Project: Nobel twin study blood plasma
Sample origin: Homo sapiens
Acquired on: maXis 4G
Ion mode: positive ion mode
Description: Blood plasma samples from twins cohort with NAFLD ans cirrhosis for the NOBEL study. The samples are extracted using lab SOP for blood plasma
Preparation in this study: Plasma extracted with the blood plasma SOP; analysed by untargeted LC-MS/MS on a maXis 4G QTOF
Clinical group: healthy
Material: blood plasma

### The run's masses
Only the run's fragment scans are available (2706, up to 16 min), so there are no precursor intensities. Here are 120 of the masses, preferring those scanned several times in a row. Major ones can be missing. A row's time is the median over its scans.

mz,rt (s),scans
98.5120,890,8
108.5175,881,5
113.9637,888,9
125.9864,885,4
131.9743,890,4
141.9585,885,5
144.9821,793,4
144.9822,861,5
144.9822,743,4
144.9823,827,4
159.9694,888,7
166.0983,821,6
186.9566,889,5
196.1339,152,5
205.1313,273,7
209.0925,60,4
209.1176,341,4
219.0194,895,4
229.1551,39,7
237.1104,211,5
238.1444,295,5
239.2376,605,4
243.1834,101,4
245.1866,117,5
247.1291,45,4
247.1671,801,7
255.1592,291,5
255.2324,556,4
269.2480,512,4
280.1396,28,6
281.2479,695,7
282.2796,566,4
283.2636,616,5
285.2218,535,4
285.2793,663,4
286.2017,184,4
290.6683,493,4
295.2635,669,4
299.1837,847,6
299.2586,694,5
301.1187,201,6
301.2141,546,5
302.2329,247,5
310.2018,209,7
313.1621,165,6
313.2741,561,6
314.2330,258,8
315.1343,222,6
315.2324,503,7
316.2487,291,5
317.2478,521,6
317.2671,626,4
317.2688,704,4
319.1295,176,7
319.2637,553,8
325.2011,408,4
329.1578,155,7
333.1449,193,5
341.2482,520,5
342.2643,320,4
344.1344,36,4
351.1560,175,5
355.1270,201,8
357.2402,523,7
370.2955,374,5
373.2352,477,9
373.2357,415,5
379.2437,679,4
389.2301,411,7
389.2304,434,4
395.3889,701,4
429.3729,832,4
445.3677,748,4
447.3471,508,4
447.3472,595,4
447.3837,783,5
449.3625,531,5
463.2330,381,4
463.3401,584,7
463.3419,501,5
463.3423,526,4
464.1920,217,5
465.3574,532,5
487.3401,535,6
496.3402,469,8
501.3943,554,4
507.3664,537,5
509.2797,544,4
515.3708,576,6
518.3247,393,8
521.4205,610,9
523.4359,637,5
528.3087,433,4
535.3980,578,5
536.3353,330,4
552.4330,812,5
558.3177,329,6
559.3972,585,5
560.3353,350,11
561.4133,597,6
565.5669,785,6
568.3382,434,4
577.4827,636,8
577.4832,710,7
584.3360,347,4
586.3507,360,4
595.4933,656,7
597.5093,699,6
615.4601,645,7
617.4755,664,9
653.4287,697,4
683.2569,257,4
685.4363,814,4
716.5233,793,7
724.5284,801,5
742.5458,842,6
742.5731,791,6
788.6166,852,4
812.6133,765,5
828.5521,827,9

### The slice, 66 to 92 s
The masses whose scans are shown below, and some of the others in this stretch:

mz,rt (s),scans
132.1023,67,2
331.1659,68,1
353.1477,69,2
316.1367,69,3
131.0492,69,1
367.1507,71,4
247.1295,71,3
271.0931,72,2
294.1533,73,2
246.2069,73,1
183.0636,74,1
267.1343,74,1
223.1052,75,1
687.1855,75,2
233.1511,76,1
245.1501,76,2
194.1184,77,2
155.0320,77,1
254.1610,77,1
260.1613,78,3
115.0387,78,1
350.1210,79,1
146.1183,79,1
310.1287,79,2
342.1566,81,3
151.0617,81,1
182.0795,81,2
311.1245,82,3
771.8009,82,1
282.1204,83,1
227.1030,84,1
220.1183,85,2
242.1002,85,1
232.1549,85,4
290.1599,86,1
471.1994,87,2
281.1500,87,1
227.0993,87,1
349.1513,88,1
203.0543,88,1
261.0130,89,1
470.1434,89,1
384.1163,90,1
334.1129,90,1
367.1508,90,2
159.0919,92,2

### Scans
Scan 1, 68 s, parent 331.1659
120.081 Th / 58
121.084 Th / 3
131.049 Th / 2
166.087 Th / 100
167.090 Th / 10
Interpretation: Ion formula C18H23N2O4+; adduct and structure open.
Assigned peaks:
m/z 120.081 C8H10N+
m/z 166.087 C9H12NO2+ loss of C9H11NO2

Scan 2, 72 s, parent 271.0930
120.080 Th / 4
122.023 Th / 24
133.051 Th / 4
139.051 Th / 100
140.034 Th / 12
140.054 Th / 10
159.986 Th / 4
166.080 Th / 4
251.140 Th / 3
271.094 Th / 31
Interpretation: Likely formula C11H14N2O6 ([M+H]+, ion C11H15N2O6+).
Candidates for C11H14N2O6 [M+H]+, with the chance of each:
1 Beta-ribofuranosylpyridin-4-one 3-carboxamide, NC(=O)c1cn(C2OC(CO)C(O)C2O)ccc1=O 12%
other 88%
Assigned peaks:
m/z 122.023 C6H4NO2+ loss of C5H11NO4
m/z 139.051 C6H7N2O2+ loss of C5H8O4
m/z 140.034 C6H6NO3+ loss of C5H9NO3
m/z 271.094 C11H15N2O6+ precursor

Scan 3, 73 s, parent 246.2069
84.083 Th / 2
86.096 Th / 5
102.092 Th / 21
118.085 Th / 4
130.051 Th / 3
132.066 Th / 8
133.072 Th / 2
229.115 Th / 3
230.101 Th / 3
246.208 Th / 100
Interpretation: Ion formula C13H28NO3+; adduct and structure open.
Assigned peaks:
m/z 86.096 C5H12N+ loss of C8H16O3
m/z 102.092 C5H12NO+ loss of C8H16O2
m/z 118.085 C5H12NO2+ loss of C8H16O
m/z 132.066 C5H10NO3+ loss of C8H18
m/z 246.208 C13H28NO3+ precursor

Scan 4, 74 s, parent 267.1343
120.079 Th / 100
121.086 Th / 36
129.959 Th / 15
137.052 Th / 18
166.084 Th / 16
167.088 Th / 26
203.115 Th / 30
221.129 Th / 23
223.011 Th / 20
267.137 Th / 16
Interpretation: Likely formula C13H18N2O4 ([M+H]+, ion C13H19N2O4+).

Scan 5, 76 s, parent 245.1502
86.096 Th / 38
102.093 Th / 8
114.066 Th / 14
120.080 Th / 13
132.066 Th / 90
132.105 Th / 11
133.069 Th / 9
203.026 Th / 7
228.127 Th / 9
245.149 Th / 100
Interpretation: Likely formula C11H20N2O4 ([M+H]+, ion C11H21N2O4+).
Assigned peaks:
m/z 86.096 C5H12N+ loss of C6H9NO4
m/z 120.080 C8H10N+
m/z 132.066 C5H10NO3+ loss of C6H11NO
m/z 245.149 C11H21N2O4+ precursor

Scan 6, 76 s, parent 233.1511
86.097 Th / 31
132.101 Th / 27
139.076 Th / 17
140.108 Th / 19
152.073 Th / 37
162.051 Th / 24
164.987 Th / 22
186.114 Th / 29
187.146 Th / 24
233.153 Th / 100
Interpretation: Neutral losses: CH2O2 to 187.146. Low-mass fragments fit 140.108 C8H14NO+, 139.076 C8H11O2+, 86.097 C5H12N+. Often a marker: 86.097 (leucine or isoleucine immonium); isomers are possible. No confident formula. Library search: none.

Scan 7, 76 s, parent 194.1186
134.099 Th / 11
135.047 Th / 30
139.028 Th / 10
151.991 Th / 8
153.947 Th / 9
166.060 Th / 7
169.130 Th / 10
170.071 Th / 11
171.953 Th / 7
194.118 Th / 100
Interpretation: Ion formula probably C11H16NO2+. A better scan would help confirm this.

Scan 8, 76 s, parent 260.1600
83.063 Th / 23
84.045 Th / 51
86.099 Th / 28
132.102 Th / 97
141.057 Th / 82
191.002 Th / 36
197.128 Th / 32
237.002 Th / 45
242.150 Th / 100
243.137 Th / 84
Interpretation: Ion formula probably C11H22N3O4+. A better scan would help confirm this.

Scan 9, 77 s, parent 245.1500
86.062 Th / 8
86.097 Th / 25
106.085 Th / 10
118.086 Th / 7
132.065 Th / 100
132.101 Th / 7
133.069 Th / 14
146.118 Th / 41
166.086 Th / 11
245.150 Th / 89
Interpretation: Likely formula C11H20N2O4 ([M+H]+, ion C11H21N2O4+).
Candidates for C11H20N2O4 [M+H]+, with the chance of each:
isoleucyl-hydroxyproline, CCC(C)C(N)C(=O)N1CC(O)CC1C(=O)O 37%
CC(C)CC(N)C(=O)N1CC(O)CC1C(=O)O 31%
other 32%
Assigned peaks:
m/z 86.097 C5H12N+ loss of C6H9NO4
m/z 106.085 C4H12NO2+ loss of C7H9NO2
m/z 118.086 C5H12NO2+ loss of C6H9NO2
m/z 132.065 C5H10NO3+ loss of C6H11NO
m/z 146.118 C7H16NO2+ loss of C4H5NO2
m/z 166.086 C9H12NO2+
m/z 245.150 C11H21N2O4+ precursor

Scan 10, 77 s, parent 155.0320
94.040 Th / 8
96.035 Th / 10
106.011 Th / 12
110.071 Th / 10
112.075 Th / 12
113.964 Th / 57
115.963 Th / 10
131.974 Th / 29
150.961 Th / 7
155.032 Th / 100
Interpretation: Low-mass fragments fit 94.040 C4H4N3+. No confident formula. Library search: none.

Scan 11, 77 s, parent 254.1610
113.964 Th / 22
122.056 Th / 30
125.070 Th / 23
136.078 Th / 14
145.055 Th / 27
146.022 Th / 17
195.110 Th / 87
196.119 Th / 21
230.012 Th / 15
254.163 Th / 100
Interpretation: No confident formula. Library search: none.

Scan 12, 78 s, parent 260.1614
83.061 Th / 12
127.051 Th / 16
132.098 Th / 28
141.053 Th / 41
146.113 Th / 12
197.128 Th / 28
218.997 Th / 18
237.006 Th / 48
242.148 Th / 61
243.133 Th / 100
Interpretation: Ion formula probably C11H22N3O4+.

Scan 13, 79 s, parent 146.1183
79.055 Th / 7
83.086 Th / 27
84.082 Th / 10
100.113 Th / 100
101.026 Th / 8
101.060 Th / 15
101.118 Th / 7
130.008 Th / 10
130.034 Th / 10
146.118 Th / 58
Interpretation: Ion formula C7H16NO2+; adduct and structure open.
Assigned peaks:
m/z 79.055 C6H7+
m/z 83.086 C6H11+ loss of CH5NO2
m/z 84.082 C5H10N+ loss of C2H6O2
m/z 100.113 C6H14N+ loss of CH2O2
m/z 101.060 C5H9O2+ loss of C2H7N
m/z 146.118 C7H16NO2+ precursor

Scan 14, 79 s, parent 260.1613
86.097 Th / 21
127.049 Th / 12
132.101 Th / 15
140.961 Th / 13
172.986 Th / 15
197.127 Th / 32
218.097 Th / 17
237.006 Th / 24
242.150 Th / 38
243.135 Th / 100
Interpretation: Ion formula probably C11H22N3O4+.

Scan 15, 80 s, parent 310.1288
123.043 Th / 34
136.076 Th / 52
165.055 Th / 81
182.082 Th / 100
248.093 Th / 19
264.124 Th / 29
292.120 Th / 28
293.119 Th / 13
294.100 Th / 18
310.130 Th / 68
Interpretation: Ion formula C15H20NO6+; adduct and structure open. A better scan would help confirm this.

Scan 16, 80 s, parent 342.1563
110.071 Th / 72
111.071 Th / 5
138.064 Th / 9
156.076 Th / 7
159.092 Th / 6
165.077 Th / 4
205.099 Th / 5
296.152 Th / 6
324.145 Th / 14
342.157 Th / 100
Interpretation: C17H19N5O3, [M+H]+: His Trp from METLIN or an isomer (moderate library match). NC(Cc1c[nH]cn1)C(=O)NC(Cc1c[nH]c2ccccc12)C(=O)O.
Assigned peaks:
m/z 110.071 C5H8N3+
m/z 156.076 C6H10N3O2+ loss of C11H10N2O
m/z 159.092 C10H11N2+ loss of C7H9N3O3
m/z 165.077 C7H9N4O+ loss of C10H11NO2
m/z 296.152 C16H18N5O+ loss of CH2O2
m/z 324.145 C17H18N5O2+ loss of H2O
m/z 342.157 C17H20N5O3+ precursor

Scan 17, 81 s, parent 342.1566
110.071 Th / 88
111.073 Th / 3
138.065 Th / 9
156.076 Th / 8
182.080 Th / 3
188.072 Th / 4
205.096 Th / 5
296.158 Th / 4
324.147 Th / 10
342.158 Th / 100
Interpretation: Ion formula C17H20N5O3+; adduct and structure open.
Assigned peaks:
m/z 110.071 C5H8N3+
m/z 156.076 C6H10N3O2+ loss of C11H10N2O
m/z 324.147 C17H18N5O2+ loss of H2O
m/z 342.158 C17H20N5O3+ precursor

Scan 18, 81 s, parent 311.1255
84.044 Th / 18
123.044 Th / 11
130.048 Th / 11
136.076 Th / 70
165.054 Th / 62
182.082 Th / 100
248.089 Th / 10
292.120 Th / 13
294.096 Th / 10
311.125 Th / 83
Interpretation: [M+H]+ of C14H18N2O6; a weak lead is Glutamyltyrosine, NC(CCC(=O)NC(Cc1ccc(O)cc1)C(=O)O)C(=O)O or something close to it. Class: Carboxylic acids and derivatives. A better scan would help confirm this.
Candidates for C14H18N2O6 [M+H]+, with the chance of each:
Glutamyltyrosine, NC(CCC(=O)NC(Cc1ccc(O)cc1)C(=O)O)C(=O)O 36%
alpha-Glutamyl-Tyrosine, NC(CCC(=O)O)C(=O)NC(Cc1ccc(O)cc1)C(=O)O 8%
NC(CCC(=O)NC(Cc1cccc(O)c1)C(=O)O)C(=O)O (in silico) 3%
other 53%
Assigned peaks:
m/z 84.044 C4H6NO+
m/z 123.044 C7H7O2+ loss of C7H12N2O4
m/z 136.076 C8H10NO+ loss of C6H9NO5
m/z 182.082 C9H12NO3+ loss of C5H7NO3
m/z 294.096 C14H16NO6+ loss of NH3
m/z 311.125 C14H19N2O6+ precursor

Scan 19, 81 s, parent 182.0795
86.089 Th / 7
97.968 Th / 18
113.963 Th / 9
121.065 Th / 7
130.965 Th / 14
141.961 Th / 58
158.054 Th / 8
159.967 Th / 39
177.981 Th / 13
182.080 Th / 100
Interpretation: Reads as inorganic or metal-containing ion. A better scan would help confirm this.

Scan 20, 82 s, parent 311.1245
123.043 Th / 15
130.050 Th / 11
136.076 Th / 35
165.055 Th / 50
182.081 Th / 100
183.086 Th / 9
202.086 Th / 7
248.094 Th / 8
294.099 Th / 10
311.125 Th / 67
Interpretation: Formula C14H18N2O6, ion [M+H]+. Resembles Glutamyltyrosine (NC(CCC(=O)NC(Cc1ccc(O)cc1)C(=O)O)C(=O)O) but not peak for peak; possibly an isomer.
Assigned peaks:
m/z 123.043 C7H7O2+ loss of C7H12N2O4
m/z 130.050 C5H8NO3+ loss of C9H11NO3
m/z 136.076 C8H10NO+ loss of C6H9NO5
m/z 165.055 C9H9O3+ loss of C5H10N2O3
m/z 182.081 C9H12NO3+ loss of C5H7NO3
m/z 202.086 C12H12NO2+ loss of C2H7NO4
m/z 311.125 C14H19N2O6+ precursor

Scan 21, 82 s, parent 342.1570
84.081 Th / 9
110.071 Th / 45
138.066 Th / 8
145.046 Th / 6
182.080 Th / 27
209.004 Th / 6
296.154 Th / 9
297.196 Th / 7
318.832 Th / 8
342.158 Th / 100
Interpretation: Ion formula C17H20N5O3+; adduct and structure open. A better scan would help confirm this.
Assigned peaks:
m/z 84.081 C5H10N+
m/z 110.071 C5H8N3+
m/z 138.066 C6H8N3O+
m/z 342.158 C17H20N5O3+ precursor

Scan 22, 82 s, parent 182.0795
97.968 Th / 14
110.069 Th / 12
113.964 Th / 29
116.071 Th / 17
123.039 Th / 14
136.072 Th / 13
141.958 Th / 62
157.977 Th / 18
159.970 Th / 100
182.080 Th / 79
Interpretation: Reads as inorganic or metal-containing ion. A better scan would help confirm this.

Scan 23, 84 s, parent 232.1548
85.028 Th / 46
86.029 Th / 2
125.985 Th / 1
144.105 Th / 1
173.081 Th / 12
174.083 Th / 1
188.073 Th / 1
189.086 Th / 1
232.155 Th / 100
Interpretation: [M+H]+ of CAR 4:0, C11H21NO4; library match, given at the level the spectrum supports. Branching and the place of the chain on the backbone are not determined.
Assigned peaks:
m/z 85.028 C4H5O2+ loss of C7H17NO2
m/z 173.081 C8H13O4+ loss of C3H9N
m/z 232.155 C11H22NO4+ precursor

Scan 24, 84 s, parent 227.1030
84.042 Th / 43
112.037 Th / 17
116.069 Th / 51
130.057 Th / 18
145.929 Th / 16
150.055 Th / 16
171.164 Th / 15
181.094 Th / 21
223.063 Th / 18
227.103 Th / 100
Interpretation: Ion formula probably C10H15N2O4+. The call may need more than this one scan.

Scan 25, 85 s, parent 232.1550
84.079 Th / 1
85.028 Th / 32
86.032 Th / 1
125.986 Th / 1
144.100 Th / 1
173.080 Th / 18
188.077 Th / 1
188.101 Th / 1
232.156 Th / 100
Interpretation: Ion formula C11H22NO4+; adduct and structure open. Class: Fatty Acyls.
Assigned peaks:
m/z 85.028 C4H5O2+ loss of C7H17NO2
m/z 173.080 C8H13O4+ loss of C3H9N
m/z 232.156 C11H22NO4+ precursor

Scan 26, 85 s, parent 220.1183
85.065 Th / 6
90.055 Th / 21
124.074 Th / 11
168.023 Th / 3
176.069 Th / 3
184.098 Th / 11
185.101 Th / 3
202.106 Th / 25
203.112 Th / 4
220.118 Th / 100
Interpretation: Ion formula C9H18NO5+; adduct and structure open.

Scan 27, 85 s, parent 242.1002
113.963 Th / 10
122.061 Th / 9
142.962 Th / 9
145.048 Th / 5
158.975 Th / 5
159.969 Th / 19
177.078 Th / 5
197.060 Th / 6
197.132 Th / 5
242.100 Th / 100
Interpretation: Ion formula C9H17NNaO5+; adduct and structure open. This ion alone may not settle the call.

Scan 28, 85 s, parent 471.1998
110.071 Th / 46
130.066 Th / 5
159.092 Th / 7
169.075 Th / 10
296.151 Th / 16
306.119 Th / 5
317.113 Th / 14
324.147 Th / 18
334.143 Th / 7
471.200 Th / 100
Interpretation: [M+H]+ of C22H26N6O6; a weak lead is NC(Cc1cnc[nH]1)C(=O)NC(Cc1c[nH]c2ccccc12)C(=O)NC(CCC(=O)O)C(=O)O or something close to it.
Candidates for C22H26N6O6 [M+H]+, with the chance of each:
NC(Cc1cnc[nH]1)C(=O)NC(Cc1c[nH]c2ccccc12)C(=O)NC(CCC(=O)O)C(=O)O 43%
other 57%
Assigned peaks:
m/z 110.071 C5H8N3+
m/z 130.066 C9H8N+
m/z 159.092 C10H11N2+
m/z 296.151 C16H18N5O+ loss of C6H9NO5
m/z 306.119 C13H16N5O4+ loss of C9H11NO2
m/z 317.113 C16H17N2O5+ loss of C6H10N4O
m/z 324.147 C17H18N5O2+ loss of C5H9NO4
m/z 471.200 C22H27N6O6+ precursor

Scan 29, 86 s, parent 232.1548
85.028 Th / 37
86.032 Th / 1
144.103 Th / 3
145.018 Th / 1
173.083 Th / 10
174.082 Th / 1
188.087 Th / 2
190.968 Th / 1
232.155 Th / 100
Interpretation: CAR 4:0, C11H21NO4, [M+H]+ (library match). Branching and the place of the chain on the backbone are not determined.
Assigned peaks:
m/z 85.028 C4H5O2+ loss of C7H17NO2
m/z 232.155 C11H22NO4+ precursor

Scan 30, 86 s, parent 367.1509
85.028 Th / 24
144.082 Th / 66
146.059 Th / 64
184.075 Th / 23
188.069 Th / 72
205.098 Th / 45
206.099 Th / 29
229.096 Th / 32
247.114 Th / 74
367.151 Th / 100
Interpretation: Neutral losses: C6H10O5 to 205.098. Low-mass fragments fit 144.082 C10H10N+, 85.028 C4H5O2+. No confident formula. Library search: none.

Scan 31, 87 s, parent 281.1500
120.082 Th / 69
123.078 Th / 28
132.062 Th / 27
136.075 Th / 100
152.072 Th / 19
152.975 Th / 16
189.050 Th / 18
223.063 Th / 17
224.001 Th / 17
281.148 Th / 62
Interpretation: Low-mass fragments fit 120.082 C8H10N+. Often a marker: 120.082 (phenylalanine immonium); isomers are possible. No confident formula. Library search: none.

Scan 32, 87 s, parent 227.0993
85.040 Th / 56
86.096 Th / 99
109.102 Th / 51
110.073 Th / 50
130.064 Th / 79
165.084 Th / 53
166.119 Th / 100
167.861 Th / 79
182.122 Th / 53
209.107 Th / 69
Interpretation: Low-mass fragments fit 86.096 C5H12N+, 85.040 C3H5N2O+. Often a marker: 86.096 (leucine or isoleucine immonium); isomers are possible. No confident formula. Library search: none.

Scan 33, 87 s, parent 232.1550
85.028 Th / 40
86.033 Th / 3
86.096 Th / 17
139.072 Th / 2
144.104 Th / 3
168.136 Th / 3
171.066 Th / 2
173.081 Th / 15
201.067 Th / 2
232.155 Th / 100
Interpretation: Ion formula C11H22NO4+; adduct and structure open. A better scan would help confirm this.
Assigned peaks:
m/z 85.028 C4H5O2+ loss of C7H17NO2
m/z 86.096 C5H12N+ loss of C6H10O4
m/z 173.081 C8H13O4+ loss of C3H9N
m/z 232.155 C11H22NO4+ precursor

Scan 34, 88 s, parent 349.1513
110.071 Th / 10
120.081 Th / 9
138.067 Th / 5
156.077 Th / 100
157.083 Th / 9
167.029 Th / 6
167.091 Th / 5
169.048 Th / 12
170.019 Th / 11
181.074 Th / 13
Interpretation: Ion formula probably C16H21N4O5+.
Assigned peaks:
m/z 110.071 C5H8N3+
m/z 120.081 C8H10N+
m/z 138.067 C6H8N3O+
m/z 156.077 C6H10N3O2+ loss of C10H11NO3
m/z 167.091 C6H15O5+ loss of C10H6N4
m/z 169.048 C6H7N3O3+•
m/z 181.074 C9H11NO3+•

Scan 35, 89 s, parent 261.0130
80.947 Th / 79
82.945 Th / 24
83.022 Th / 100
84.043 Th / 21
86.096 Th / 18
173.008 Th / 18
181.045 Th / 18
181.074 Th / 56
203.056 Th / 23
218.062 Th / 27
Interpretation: No confident formula. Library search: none.

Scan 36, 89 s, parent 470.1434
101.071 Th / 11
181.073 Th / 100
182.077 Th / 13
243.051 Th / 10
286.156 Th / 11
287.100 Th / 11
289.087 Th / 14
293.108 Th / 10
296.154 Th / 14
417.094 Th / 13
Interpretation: Low-mass fragments fit 101.071 C4H9N2O+. No confident formula. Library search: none.

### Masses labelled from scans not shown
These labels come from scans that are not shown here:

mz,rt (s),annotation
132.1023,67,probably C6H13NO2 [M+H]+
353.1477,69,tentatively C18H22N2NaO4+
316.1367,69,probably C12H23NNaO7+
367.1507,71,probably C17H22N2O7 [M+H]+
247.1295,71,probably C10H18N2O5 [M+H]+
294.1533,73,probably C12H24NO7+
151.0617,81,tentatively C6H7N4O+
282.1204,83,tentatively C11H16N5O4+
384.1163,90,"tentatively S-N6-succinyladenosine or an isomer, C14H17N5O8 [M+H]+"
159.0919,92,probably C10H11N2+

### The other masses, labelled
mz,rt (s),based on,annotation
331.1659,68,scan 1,C18H23N2O4+
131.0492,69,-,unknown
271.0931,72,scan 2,probably C11H14N2O6 [M+H]+
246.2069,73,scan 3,C13H28NO3+
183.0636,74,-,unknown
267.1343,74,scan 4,probably C13H18N2O4 [M+H]+
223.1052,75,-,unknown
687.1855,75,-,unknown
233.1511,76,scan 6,unknown
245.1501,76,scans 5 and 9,probably C11H20N2O4 [M+H]+
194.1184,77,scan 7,tentatively C11H16NO2+
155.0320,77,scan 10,unknown
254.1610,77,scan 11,unknown
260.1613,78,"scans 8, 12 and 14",tentatively C11H22N3O4+
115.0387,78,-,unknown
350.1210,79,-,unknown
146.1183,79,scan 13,C7H16NO2+
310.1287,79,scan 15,probably C15H20NO6+
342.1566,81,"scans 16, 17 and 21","tentatively His Trp from METLIN or an isomer, C17H19N5O3 [M+H]+"
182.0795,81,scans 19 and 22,probably an inorganic or metal-containing ion
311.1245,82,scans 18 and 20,"tentatively Glutamyltyrosine or an isomer, C14H18N2O6 [M+H]+"
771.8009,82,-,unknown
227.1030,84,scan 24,tentatively C10H15N2O4+
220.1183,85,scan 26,probably C9H18NO5+
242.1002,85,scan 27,probably C9H17NNaO5+
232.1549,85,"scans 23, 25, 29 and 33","putatively CAR 4:0, C11H21NO4 [M+H]+"
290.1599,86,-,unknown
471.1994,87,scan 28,"tentatively NC(Cc1cnc[nH]1)C(=O)NC(Cc1c[nH]c2ccccc12)C(=O)NC(CCC(=O)O)C(=O)O or an isomer, C22H26N6O6 [M+H]+"
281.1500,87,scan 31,unknown
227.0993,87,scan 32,unknown
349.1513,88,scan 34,tentatively C16H21N4O5+
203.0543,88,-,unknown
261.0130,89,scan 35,unknown
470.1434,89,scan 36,unknown
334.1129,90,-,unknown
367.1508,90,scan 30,unknown